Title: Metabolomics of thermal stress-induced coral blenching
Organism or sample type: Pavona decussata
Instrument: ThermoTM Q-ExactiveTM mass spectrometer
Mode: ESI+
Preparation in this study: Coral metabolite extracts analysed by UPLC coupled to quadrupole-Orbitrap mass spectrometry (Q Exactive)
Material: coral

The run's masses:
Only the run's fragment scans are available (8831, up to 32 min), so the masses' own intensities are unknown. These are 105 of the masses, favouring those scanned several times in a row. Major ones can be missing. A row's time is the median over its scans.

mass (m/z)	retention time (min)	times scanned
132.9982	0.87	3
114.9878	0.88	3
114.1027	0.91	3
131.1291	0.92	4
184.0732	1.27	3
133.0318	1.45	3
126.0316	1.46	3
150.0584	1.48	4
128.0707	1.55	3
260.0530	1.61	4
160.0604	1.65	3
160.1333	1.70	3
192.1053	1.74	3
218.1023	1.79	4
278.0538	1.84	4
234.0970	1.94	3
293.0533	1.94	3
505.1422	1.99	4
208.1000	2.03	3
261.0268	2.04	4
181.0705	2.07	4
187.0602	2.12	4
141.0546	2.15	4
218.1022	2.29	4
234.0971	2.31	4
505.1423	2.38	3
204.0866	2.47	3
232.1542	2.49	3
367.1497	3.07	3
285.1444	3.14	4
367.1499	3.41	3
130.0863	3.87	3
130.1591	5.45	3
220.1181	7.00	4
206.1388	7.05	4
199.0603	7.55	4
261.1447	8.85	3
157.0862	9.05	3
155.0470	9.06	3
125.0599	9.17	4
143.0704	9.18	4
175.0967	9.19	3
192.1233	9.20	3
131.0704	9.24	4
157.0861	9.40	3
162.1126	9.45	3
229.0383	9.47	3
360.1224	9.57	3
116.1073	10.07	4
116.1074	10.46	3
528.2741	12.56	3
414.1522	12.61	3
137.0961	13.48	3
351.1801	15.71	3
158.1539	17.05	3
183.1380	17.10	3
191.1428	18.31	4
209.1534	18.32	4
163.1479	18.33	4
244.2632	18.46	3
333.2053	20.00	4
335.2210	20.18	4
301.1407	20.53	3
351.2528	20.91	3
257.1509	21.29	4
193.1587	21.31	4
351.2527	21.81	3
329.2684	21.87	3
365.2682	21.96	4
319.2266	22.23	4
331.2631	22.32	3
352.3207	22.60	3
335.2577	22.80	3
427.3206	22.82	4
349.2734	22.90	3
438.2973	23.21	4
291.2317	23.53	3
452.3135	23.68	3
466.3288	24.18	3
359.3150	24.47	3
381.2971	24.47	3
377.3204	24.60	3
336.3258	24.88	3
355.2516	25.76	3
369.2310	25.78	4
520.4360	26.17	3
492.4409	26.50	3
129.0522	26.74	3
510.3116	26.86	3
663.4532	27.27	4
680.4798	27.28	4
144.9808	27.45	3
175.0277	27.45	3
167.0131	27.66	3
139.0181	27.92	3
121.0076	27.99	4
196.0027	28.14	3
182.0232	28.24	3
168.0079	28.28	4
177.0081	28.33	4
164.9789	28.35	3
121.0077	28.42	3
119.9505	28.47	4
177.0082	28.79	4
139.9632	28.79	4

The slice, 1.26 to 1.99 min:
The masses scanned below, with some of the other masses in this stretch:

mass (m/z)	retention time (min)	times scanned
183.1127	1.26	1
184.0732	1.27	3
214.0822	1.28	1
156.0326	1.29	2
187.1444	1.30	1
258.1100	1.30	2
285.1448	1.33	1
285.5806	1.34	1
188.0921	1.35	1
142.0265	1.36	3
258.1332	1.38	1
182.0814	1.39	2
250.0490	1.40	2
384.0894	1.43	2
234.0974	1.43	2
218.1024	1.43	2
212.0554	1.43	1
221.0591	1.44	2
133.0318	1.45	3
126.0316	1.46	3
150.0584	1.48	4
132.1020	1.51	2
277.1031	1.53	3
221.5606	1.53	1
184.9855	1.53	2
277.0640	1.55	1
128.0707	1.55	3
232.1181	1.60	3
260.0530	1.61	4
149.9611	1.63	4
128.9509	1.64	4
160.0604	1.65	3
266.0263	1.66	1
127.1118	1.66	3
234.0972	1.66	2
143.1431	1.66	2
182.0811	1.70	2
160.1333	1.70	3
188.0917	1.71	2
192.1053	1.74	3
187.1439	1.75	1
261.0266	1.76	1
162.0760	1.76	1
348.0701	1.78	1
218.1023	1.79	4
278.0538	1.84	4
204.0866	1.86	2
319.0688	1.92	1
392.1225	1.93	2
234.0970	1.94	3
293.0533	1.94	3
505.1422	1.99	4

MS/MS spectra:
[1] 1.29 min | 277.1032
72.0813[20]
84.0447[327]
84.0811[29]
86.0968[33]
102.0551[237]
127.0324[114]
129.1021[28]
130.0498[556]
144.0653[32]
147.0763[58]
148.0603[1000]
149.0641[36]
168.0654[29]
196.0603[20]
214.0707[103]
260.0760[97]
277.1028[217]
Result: [M+H]+, C10H16N2O7, NC(CCC(=O)NC(CCC(=O)O)C(=O)O)C(=O)O, .gamma.-Glutamyl-L-glutamic Acid [level 2]. Compound class: Organic acids and derivatives / Carboxylic acids and derivatives.
Peak formulas, by exact mass:
  277.1028 precursor
  260.0760 C10H14NO7+
  214.0707 C9H12NO5+
  196.0603 C9H10NO4+
  168.0654 C8H10NO3+
  148.0603 C5H10NO4+ (*NC(CCC(=O)O)C(=O)O)
  147.0763 C5H11N2O3+ (*NC(=O)CCC(N)C(=O)O)
  130.0498 C5H8NO3+ (*C(=O)CCC(N)C(=O)O)
  102.0551 C4H8NO2+ (*CCC(N)C(=O)O)
  84.0811 C5H10N+
  84.0447 C4H6NO+

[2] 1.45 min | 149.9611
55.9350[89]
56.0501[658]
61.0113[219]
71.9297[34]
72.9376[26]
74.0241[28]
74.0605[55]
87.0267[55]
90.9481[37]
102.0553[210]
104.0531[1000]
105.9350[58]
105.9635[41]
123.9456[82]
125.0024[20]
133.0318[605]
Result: Unassigned.

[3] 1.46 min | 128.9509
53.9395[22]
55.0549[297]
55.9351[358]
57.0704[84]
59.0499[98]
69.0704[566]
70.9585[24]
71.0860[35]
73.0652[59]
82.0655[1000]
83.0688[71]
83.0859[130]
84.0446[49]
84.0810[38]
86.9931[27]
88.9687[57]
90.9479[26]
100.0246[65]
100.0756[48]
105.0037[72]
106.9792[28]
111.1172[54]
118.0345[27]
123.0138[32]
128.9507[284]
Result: Best ion formula, uncertain: C2H3Cl2O2+. The call may need more than this one scan. Much of the strong signal is not assigned to this ion.

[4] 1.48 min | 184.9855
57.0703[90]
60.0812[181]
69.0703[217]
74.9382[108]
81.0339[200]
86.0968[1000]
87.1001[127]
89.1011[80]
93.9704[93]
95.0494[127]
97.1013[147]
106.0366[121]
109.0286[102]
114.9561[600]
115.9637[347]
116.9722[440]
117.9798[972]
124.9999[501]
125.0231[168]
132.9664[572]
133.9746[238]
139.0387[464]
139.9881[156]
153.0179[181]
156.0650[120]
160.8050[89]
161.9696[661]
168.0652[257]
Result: Reads as inorganic or metal-containing ion. A better scan would help confirm this. Estimated probability 0.78.

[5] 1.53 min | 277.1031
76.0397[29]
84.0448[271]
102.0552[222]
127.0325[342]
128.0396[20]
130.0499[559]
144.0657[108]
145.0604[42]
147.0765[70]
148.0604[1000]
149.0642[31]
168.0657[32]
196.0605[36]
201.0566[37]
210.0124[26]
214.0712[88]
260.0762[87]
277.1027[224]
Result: The ion is C10H17N2O7+. Estimated probability 1.00. Class: Carboxylic acids and derivatives.
Peak formulas, by exact mass:
  277.1027 precursor
  260.0762 C10H14NO7+
  214.0712 C9H12NO5+
  148.0604 C5H10NO4+
  147.0765 C5H11N2O3+
  145.0604 C5H9N2O3+
  144.0657 C6H10NO3+
  130.0499 C5H8NO3+
  102.0552 C4H8NO2+
  84.0448 C4H6NO+

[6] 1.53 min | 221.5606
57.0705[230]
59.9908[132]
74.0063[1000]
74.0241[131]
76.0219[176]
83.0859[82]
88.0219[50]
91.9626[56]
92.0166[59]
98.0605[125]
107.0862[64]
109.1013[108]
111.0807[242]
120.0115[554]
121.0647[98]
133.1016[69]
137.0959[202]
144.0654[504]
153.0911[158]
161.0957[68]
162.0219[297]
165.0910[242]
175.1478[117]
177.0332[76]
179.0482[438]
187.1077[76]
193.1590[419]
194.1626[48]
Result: No confident match or formula.

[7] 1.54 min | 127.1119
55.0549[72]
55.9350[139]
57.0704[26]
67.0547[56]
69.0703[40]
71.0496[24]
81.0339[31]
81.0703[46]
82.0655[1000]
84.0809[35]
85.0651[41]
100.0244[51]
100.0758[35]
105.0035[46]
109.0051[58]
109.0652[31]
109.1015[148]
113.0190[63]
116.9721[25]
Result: Ion C8H15O+, likely [M+H]+ of C8H14O; structure open. Much of the strong signal is not assigned to this ion.

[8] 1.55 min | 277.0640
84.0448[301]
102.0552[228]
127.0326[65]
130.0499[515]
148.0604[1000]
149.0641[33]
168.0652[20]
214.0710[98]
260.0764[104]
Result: Low-mass fragments fit 84.0448 C4H6NO+.

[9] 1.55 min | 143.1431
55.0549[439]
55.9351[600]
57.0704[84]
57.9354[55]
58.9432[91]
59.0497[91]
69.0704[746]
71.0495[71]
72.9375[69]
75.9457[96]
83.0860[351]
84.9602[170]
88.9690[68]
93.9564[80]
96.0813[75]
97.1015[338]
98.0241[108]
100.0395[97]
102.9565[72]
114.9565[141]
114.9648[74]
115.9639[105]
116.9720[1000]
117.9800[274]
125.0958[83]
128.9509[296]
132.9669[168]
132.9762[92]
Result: Ion C9H19O+, likely [M+H]+ of C9H18O; structure open. Much of the strong signal is not assigned to this ion.

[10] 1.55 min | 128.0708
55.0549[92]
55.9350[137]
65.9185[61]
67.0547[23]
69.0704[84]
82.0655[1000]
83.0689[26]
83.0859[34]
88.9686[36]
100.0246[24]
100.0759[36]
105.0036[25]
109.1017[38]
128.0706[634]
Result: The ion is C6H10NO2+. Estimated probability 0.99. Class: Carboxylic acids and derivatives.
Peak formulas, by exact mass:
  128.0706 precursor
  82.0655 C5H8N+
  69.0704 C5H9+
  55.0549 C4H7+
Candidates for C6H9NO2 [M+H]+, with the chance of each:
  2,3,4,5-tetrahydropyridine-2-carboxylic acid, O=C(O)C1CCCC=N1 (14%)
  4-methyl-2,3-dihydro-1H-pyrrole-2-carboxylic acid, CC1=CNC(C(=O)O)C1 (13%)
  none of these (73%)

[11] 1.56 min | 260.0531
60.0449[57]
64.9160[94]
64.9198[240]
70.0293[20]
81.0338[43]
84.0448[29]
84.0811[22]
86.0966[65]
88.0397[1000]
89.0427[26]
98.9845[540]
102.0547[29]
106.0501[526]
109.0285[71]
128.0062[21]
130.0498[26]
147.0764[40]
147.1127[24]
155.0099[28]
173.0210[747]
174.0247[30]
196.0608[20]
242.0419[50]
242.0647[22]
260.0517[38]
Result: [M+H]+ of C6H14NO8P, probably glycero-3-phosphoserine, NC(COP(=O)(O)OCC(O)CO)C(=O)O. Estimated probability 0.73. Class: Glycerophospholipids.
Peak formulas, by exact mass:
  260.0517 precursor
  242.0419 C6H13NO7P+
  173.0210 C3H10O6P+
  109.0285 C6H5O2+
  106.0501 C3H8NO3+
  98.9845 H4O4P+
  88.0397 C3H6NO2+
  86.0966 C5H12N+
  81.0338 C5H5O+
  60.0449 C2H6NO+
Candidates for C6H14NO8P [M+H]+, with the chance of each:
  glycero-3-phosphoserine, NC(COP(=O)(O)OCC(O)CO)C(=O)O (73%)
  NC(COP(=O)(O)OC(CO)CO)C(=O)O (5%)
  none of these (22%)

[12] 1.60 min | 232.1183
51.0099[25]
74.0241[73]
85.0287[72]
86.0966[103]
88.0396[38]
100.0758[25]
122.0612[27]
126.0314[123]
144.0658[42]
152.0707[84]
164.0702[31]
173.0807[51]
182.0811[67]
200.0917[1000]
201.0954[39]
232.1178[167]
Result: The ion is C10H18NO5+. Estimated probability 0.98.
Peak formulas, by exact mass:
  232.1178 precursor
  200.0917 C9H14NO4+
  182.0811 C9H12NO3+
  173.0807 C8H13O4+
  152.0707 C8H10NO2+
  144.0658 C6H10NO3+
  126.0314 C6H6O3+•
  86.0966 C5H12N+
  85.0287 C4H5O2+
  74.0241 C2H4NO2+

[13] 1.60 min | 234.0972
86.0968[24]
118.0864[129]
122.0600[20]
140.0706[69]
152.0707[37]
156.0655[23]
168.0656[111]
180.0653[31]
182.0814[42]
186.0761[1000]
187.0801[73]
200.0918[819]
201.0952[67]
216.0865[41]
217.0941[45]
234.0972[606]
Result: Ion C9H16NO6+, likely [M+H]+ of C9H15NO6; structure open. Estimated probability 0.76.
Peak formulas, by exact mass:
  234.0972 precursor
  216.0865 C9H14NO5+
  186.0761 C8H12NO4+
  168.0656 C8H10NO3+
  140.0706 C7H10NO2+
  118.0864 C5H12NO2+

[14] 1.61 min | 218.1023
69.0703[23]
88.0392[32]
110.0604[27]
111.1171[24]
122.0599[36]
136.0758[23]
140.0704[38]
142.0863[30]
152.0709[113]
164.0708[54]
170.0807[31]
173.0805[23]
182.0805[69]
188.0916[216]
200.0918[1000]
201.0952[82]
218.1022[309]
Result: Ion C9H16NO5+, likely [M+H]+ of C9H15NO5; structure open. Estimated probability 0.72.
Peak formulas, by exact mass:
  218.1022 precursor
  200.0918 C9H14NO4+
  188.0916 C8H14NO4+
  182.0805 C9H12NO3+
  164.0708 C9H10NO2+
  152.0709 C8H10NO2+
Candidates for C9H15NO5 [M+H]+, with the chance of each:
  COC1=C(NCO)CC(O)(CO)CC1=O (in silico) (20%)
  O=C1CCC2(CO)C(O)C(O)C(O)CN12 (5%)
  none of these (75%)

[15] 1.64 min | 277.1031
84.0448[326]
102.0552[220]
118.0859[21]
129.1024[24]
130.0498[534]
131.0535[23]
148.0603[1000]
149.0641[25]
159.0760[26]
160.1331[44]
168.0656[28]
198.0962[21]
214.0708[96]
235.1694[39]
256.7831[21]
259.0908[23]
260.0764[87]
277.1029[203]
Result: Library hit: .gamma.-Glutamyl-L-glutamic Acid; C10H16N2O7; [M+H]+; C(CC(=O)NC(CCC(=O)O)C(=O)O)C(N)C(=O)O. Belongs to Organic acids and derivatives / Carboxylic acids and derivatives.
Peak formulas, by exact mass:
  277.1029 precursor
  260.0764 C10H14NO7+
  214.0708 C9H12NO5+
  168.0656 C8H10NO3+
  148.0603 C5H10NO4+ (*NC(CCC(=O)O)C(=O)O)
  130.0498 C5H8NO3+ (*C(=O)CCC(N)C(=O)O)
  102.0552 C4H8NO2+ (*CCC(N)C(=O)O)
  84.0448 C4H6NO+

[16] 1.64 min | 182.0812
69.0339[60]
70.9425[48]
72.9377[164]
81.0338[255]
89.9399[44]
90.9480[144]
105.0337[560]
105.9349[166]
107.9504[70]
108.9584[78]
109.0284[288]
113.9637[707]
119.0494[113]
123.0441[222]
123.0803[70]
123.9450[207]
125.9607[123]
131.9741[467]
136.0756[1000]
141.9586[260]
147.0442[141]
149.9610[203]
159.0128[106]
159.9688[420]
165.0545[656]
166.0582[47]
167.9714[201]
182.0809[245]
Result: Ion C9H12NO3+, likely [M+H]+ of C9H11NO3; structure open. Estimated probability 0.91.
Peak formulas, by exact mass:
  182.0809 precursor
  165.0545 C9H9O3+
  147.0442 C9H7O2+
  136.0756 C8H10NO+
  123.0803 C8H11O+
  123.0441 C7H7O2+
  119.0494 C8H7O+
  109.0284 C6H5O2+
  105.0337 C7H5O+
  81.0338 C5H5O+
  69.0339 C4H5O+
Candidates for C9H11NO3 [M+H]+, with the chance of each:
  Tyrosine, NC(Cc1ccc(O)cc1)C(=O)O (36%)
  o-Tyrosine, NC(Cc1ccccc1O)C(=O)O (4%)
  none of these (60%)

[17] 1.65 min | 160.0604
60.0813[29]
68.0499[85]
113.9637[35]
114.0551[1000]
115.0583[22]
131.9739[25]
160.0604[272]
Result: Ion C6H10NO4+, likely [M+H]+ of C6H9NO4; structure open. Estimated probability 0.95. Class: Carboxylic acids and derivatives.
Peak formulas, by exact mass:
  160.0604 precursor
  114.0551 C5H8NO2+
  68.0499 C4H6N+
Candidates for C6H9NO4 [M+H]+, with the chance of each:
  O=C(O)C1CCC(C(=O)O)N1 (35%)
  CC1(C(=O)O)CC(C(=O)O)N1 (in silico) (7%)
  none of these (58%)

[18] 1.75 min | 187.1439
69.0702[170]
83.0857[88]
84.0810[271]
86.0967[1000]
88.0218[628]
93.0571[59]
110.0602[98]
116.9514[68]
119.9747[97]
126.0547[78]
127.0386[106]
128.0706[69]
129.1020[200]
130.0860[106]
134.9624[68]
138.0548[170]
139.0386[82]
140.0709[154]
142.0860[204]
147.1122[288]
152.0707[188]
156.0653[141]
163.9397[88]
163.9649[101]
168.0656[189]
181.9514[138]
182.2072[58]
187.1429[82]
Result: Ion C9H19N2O2+, likely [M+H]+ of C9H18N2O2; structure open. Estimated probability 0.73.
Peak formulas, by exact mass:
  187.1429 precursor
  147.1122 C6H15N2O2+
  142.0860 C7H12NO2+
  130.0860 C6H12NO2+
  129.1020 C6H13N2O+
  128.0706 C6H10NO2+
  110.0602 C6H8NO+
  86.0967 C5H12N+
  84.0810 C5H10N+
  83.0857 C6H11+
  69.0702 C5H9+

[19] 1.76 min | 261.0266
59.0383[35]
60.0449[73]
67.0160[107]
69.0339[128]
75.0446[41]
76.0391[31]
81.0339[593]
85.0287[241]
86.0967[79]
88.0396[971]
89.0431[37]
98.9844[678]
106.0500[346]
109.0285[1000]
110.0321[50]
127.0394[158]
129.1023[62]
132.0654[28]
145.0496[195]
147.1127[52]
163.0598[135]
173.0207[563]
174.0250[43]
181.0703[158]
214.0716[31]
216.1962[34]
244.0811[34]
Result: Losses from the precursor: SO3 to 181.0703. Low-mass fragments fit 127.0394 C6H7O3+, 109.0285 C6H5O2+, 106.0500 C3H8NO3+, 88.0396 C3H6NO2+, 85.0287 C4H5O2+, 81.0339 C5H5O+, 69.0339 C4H5O+, 60.0449 C2H6NO+. Candidate ion formulas, none certain: C9H10ClN2O5+ 0.18.

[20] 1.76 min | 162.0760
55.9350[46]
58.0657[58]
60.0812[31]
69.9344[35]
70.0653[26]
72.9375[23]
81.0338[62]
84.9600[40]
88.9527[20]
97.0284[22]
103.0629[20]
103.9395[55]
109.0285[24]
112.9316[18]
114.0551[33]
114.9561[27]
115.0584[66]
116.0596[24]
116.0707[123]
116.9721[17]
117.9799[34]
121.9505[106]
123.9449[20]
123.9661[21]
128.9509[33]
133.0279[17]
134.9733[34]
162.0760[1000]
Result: The ion is C6H12NO4+.

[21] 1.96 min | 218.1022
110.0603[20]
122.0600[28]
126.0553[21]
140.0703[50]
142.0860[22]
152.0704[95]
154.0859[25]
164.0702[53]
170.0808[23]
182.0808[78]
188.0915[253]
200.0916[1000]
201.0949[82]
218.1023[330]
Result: Ion C9H16NO5+, likely [M+H]+ of C9H15NO5; structure open. Estimated probability 0.72.
Peak formulas, by exact mass:
  218.1023 precursor
  200.0916 C9H14NO4+
  188.0915 C8H14NO4+
  182.0808 C9H12NO3+
  164.0702 C9H10NO2+
  152.0704 C8H10NO2+
  140.0703 C7H10NO2+
Candidates for C9H15NO5 [M+H]+, with the chance of each:
  COC1=C(NCO)CC(O)(CO)CC1=O (in silico) (20%)
  O=C1CCC2(CO)C(O)C(O)C(O)CN12 (5%)
  none of these (75%)

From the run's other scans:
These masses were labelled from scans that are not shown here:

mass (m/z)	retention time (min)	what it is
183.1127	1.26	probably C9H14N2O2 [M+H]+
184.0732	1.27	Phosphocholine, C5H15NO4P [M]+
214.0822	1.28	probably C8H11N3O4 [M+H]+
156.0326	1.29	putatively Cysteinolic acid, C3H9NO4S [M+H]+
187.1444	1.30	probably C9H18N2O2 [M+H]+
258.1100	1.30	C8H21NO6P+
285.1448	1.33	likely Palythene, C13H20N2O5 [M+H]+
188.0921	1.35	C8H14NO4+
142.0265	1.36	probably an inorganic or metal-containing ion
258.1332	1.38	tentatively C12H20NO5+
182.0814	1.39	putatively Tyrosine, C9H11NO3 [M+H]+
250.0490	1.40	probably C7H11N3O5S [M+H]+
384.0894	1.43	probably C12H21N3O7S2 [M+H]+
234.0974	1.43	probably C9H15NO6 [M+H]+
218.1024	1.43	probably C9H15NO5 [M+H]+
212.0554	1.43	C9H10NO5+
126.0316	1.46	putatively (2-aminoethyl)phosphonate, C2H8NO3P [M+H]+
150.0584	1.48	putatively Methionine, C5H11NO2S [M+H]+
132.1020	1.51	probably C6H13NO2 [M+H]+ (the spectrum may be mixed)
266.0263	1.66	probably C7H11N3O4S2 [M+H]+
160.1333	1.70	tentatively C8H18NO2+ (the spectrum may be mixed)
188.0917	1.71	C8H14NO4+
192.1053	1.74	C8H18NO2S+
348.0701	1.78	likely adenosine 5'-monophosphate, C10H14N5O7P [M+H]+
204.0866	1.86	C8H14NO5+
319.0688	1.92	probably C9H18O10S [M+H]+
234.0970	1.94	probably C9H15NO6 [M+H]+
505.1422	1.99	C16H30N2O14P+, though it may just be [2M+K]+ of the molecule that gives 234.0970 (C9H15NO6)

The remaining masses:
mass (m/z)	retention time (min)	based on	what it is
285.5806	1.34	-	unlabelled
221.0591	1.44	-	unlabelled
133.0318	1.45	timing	probably [M+H-NH3]+ of the molecule that gives 150.0584 (putatively Methionine)
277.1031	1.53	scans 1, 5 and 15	putatively .gamma.-Glutamyl-L-glutamic Acid, C10H16N2O7 [M+H]+
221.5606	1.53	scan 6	unlabelled
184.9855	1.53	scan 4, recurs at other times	probably an inorganic or metal-containing ion (perhaps background, or a peak's tail)
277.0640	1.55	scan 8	unlabelled
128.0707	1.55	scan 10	C6H10NO2+
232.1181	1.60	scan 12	C10H18NO5+
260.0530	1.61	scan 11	likely glycero-3-phosphoserine, C6H14NO8P [M+H]+
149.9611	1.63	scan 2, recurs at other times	unlabelled (perhaps background, or a peak's tail)
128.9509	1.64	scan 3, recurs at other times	tentatively C2H3Cl2O2+ (the spectrum may be mixed) (perhaps background, or a peak's tail)
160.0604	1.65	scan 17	probably C6H9NO4 [M+H]+
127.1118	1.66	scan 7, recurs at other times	probably C8H14O [M+H]+ (the spectrum may be mixed) (perhaps background, or a peak's tail)
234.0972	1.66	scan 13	probably C9H15NO6 [M+H]+
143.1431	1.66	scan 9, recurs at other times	probably C9H18O [M+H]+ (the spectrum may be mixed) (perhaps background, or a peak's tail)
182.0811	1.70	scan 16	probably C9H11NO3 [M+H]+
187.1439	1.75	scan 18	probably C9H18N2O2 [M+H]+
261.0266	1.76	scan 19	unlabelled
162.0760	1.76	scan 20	probably C6H12NO4+
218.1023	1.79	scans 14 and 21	probably C9H15NO5 [M+H]+
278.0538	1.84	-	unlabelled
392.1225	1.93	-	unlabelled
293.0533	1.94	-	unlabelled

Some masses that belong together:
- At 1.48 min, 2 masses probably come from one molecule, putatively Methionine (C5H11NO2S): 150.0584 [M+H]+ and 133.0318 [M+H-NH3]+.